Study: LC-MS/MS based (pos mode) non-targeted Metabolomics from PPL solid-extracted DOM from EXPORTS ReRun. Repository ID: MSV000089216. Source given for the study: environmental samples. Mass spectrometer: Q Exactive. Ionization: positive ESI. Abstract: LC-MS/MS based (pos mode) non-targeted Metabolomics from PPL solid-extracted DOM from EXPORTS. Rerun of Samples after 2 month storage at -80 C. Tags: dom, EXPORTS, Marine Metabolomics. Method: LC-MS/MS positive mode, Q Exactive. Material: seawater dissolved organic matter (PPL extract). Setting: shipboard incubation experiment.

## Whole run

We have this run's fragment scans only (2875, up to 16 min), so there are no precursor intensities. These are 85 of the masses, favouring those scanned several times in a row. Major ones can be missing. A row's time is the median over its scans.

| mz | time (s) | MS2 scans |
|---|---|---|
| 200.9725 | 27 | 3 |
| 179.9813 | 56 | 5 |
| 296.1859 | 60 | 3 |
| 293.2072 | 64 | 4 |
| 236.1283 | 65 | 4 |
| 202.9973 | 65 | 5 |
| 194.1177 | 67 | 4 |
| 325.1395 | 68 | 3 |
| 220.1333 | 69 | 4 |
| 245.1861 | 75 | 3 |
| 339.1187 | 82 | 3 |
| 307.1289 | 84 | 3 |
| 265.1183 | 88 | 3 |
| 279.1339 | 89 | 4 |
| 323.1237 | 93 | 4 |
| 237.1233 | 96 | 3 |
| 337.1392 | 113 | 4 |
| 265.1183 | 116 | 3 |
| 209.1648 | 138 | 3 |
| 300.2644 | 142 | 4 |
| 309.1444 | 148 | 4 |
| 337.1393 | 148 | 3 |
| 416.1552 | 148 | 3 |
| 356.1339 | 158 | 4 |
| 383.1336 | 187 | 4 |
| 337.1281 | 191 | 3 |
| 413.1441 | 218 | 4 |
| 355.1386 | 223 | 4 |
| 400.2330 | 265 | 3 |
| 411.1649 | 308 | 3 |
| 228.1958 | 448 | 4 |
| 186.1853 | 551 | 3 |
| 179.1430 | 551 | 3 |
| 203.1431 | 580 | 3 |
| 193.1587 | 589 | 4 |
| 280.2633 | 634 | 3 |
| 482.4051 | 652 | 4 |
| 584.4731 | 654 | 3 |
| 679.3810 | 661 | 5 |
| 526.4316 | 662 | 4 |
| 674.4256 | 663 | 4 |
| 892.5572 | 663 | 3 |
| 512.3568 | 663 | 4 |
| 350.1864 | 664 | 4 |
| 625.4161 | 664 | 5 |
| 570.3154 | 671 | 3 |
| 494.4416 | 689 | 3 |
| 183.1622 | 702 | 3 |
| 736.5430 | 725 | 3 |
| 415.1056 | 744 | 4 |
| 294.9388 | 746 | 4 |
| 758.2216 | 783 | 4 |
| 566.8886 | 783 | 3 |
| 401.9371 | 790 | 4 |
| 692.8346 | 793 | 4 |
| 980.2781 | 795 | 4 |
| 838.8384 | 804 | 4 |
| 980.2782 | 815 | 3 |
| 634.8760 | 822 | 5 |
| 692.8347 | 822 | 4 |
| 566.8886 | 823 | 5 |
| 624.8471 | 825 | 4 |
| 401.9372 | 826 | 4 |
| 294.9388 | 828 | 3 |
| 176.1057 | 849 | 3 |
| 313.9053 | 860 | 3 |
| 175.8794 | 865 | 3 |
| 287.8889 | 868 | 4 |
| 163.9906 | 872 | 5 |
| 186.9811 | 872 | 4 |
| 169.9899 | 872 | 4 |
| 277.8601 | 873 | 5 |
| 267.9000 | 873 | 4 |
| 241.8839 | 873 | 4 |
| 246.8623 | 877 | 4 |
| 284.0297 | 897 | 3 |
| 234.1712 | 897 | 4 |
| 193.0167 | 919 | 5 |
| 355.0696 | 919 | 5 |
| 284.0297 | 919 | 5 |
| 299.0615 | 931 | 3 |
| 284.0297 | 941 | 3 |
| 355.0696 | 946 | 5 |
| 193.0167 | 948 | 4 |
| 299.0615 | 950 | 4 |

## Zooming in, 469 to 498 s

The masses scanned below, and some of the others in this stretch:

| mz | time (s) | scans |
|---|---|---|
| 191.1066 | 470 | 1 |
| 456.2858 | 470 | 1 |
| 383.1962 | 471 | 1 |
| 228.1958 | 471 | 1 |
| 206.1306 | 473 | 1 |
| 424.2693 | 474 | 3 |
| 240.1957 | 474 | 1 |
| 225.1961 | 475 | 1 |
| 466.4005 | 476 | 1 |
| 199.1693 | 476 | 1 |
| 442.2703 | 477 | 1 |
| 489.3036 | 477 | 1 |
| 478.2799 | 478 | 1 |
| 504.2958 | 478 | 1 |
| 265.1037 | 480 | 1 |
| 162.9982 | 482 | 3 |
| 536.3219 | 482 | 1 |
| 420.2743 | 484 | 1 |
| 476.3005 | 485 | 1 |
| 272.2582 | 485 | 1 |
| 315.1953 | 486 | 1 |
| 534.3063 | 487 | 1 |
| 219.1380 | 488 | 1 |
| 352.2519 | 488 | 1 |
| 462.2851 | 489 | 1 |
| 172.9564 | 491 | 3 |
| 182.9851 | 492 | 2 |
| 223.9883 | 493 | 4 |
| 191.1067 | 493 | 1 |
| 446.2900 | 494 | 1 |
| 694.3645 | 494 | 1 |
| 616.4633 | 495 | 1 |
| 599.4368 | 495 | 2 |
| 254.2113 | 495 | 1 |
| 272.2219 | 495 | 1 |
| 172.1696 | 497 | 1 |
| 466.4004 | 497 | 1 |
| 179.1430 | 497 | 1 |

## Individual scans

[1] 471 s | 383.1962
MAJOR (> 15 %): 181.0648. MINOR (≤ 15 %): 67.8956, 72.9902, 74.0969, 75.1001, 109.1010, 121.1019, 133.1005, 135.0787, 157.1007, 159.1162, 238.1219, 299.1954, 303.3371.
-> Small ions: 109.1010 C8H13+, 74.0969 C4H12N+.

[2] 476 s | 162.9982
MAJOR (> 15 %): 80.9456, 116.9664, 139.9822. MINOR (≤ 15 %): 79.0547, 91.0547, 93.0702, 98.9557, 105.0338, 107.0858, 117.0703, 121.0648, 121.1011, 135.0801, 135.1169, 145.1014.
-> Reads as inorganic or metal-containing ion. A better scan would help confirm this.

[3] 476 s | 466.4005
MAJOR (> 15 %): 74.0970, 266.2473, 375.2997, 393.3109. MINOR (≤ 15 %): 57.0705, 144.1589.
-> Small ions: 74.0970 C4H12N+. Formula candidates: C27H52N3O3+, score 0.30.

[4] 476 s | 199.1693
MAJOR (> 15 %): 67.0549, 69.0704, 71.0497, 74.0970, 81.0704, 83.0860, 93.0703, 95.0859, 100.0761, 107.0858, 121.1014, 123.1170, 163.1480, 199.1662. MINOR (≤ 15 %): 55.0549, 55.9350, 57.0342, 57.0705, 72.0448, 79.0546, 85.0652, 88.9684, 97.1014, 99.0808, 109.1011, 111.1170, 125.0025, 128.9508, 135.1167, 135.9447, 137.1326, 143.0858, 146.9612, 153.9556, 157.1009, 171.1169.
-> Losses from the precursor: 2 H2O to 163.1480. Small ions: 123.1170 C9H15+, 109.1011 C8H13+, 99.0808 C6H11O+, 97.1014 C7H13+, 95.0859 C7H11+, 85.0652 C5H9O+, 83.0860 C6H11+, 81.0704 C6H9+, 71.0497 C4H7O+, 69.0704 C5H9+.

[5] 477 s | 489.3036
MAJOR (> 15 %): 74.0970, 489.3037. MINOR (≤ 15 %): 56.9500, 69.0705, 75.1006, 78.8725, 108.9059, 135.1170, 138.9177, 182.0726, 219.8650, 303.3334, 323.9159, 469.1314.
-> Small ions: 135.1170 C10H15+, 74.0970 C4H12N+, 69.0705 C5H9+.

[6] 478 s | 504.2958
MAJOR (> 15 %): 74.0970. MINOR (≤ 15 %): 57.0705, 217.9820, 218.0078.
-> Tentative composition C28H42NO7+. This ion alone may not settle the call.
Fragment ions: 74.0970: C4H12N+; 57.0705: C4H9+

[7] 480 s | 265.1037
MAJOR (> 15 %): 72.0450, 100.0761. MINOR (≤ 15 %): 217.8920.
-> Small ions: 100.0761 C5H10NO+, 72.0450 C3H6NO+. Formula candidates: C10H21N2O2S2+, score 0.20.

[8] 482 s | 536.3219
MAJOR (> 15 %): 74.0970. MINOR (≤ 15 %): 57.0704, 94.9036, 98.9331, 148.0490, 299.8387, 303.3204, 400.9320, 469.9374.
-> Small ions: 74.0970 C4H12N+, 57.0704 C4H9+. Formula candidates: C29H46NO8+, score 0.52.

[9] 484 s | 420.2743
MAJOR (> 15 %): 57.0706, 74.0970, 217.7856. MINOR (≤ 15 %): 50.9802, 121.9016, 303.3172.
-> Tentative composition C24H38NO5+. This ion alone may not settle the call.
Fragment ions: 74.0970: C4H12N+; 57.0706: C4H9+

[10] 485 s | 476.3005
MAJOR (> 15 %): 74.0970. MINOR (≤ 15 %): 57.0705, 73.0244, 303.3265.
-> Tentative composition C27H42NO6+. A better scan would help confirm this.
Fragment ions: 74.0970: C4H12N+; 57.0705: C4H9+

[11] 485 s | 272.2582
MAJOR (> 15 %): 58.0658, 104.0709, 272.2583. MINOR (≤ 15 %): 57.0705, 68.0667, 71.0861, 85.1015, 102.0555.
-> [M+H]+ of C16H33NO2; probably 2-(Dodecyldimethylammonio)acetate, CCCCCCCCCCCC[N+](C)(C)CC(=O)[O-] or a near isomer. Class: Carboxylic acids and derivatives.
Fragment ions: 272.2583: C16H34NO2+ (precursor); 104.0709: C4H10NO2+; 85.1015: C6H13+; 71.0861: C5H11+; 58.0658: C3H8N+; 57.0705: C4H9+

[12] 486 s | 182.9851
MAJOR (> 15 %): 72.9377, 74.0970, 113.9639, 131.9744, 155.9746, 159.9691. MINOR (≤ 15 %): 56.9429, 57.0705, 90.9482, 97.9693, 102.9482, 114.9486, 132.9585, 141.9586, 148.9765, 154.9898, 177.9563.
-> Reads as inorganic or metal-containing ion.

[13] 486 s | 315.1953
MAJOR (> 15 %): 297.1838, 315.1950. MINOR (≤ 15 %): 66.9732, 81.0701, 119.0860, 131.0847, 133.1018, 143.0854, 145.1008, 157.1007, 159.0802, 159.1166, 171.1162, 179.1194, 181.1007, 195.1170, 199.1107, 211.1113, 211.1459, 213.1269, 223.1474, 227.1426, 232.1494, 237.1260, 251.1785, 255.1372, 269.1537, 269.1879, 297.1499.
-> Ion formula C20H27O3+; adduct and structure open. A better scan would help confirm this.

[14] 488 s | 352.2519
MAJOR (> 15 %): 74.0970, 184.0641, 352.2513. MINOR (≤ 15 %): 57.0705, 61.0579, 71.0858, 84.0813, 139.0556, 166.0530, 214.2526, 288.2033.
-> Ion formula C17H38NO4S+; adduct and structure open.
Fragment ions: 352.2513: C17H38NO4S+ (precursor); 214.2526: C14H32N+; 184.0641: C5H14NO4S+; 166.0530: C5H12NO3S+; 84.0813: C5H10N+; 74.0970: C4H12N+; 71.0858: C5H11+; 57.0705: C4H9+

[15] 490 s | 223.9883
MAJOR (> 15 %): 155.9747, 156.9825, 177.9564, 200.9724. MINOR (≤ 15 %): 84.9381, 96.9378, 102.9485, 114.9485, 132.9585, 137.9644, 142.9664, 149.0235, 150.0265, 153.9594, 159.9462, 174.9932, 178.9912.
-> Reads as inorganic or metal-containing ion.

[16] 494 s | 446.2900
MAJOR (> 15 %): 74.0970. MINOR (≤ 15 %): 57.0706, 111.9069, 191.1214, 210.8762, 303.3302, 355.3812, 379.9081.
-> Tentative composition C26H40NO5+. This ion alone may not settle the call.
Fragment ions: 74.0970: C4H12N+; 57.0706: C4H9+

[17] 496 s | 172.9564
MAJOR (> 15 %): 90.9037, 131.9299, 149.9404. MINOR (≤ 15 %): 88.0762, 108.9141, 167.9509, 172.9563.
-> Reads as inorganic or metal-containing ion.

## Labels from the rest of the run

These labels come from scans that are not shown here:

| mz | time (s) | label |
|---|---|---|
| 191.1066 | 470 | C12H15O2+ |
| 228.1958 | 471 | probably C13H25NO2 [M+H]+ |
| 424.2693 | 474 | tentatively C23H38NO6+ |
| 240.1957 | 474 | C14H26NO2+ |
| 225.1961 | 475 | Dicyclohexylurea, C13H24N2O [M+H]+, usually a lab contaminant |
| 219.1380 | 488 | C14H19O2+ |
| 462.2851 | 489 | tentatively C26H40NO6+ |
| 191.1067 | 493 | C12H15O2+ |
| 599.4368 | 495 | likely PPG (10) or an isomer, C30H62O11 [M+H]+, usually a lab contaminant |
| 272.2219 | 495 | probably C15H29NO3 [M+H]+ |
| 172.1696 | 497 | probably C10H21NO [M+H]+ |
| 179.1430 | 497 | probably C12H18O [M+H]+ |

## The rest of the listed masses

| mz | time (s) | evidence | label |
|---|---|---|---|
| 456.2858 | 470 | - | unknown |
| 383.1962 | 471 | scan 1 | unknown |
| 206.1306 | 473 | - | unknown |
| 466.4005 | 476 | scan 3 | unknown |
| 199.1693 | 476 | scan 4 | unknown |
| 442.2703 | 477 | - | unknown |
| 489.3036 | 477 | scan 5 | unknown |
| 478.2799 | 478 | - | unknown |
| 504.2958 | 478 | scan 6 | tentatively C28H42NO7+ |
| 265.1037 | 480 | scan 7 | unknown |
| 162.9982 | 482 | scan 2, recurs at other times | probably an inorganic or metal-containing ion (perhaps background, or a peak's tail) |
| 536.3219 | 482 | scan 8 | unknown |
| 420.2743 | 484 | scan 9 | tentatively C24H38NO5+ |
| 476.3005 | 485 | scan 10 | tentatively C27H42NO6+ |
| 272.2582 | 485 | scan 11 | likely 2-(Dodecyldimethylammonio)acetate or an isomer, C16H33NO2 [M+H]+, usually a lab contaminant |
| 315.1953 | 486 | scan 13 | probably C20H27O3+ |
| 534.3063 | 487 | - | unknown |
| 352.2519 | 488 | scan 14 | C17H38NO4S+ |
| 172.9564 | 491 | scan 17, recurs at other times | probably an inorganic or metal-containing ion (perhaps background, or a peak's tail) |
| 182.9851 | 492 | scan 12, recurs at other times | probably an inorganic or metal-containing ion (perhaps background, or a peak's tail) |
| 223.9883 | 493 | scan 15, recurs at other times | probably an inorganic or metal-containing ion (perhaps background, or a peak's tail) |
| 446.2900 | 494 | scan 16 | tentatively C26H40NO5+ |
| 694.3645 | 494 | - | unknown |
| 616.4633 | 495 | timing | probably [M+NH4]+ of the molecule that gives 599.4368 (likely PPG (10) or an isomer), usually a lab contaminant |
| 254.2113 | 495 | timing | probably [M+H-H2O]+ of the molecule that gives 272.2219 (C15H29NO3) |
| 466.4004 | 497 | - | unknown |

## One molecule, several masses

- At 495 s, 2 masses probably come from one molecule, likely PPG (10) or an isomer (C30H62O11), usually a lab contaminant: 599.4368 [M+H]+ and 616.4633 [M+NH4]+.
- At 495 s, 2 masses probably come from one molecule, C15H29NO3: 272.2219 [M+H]+ and 254.2113 [M+H-H2O]+.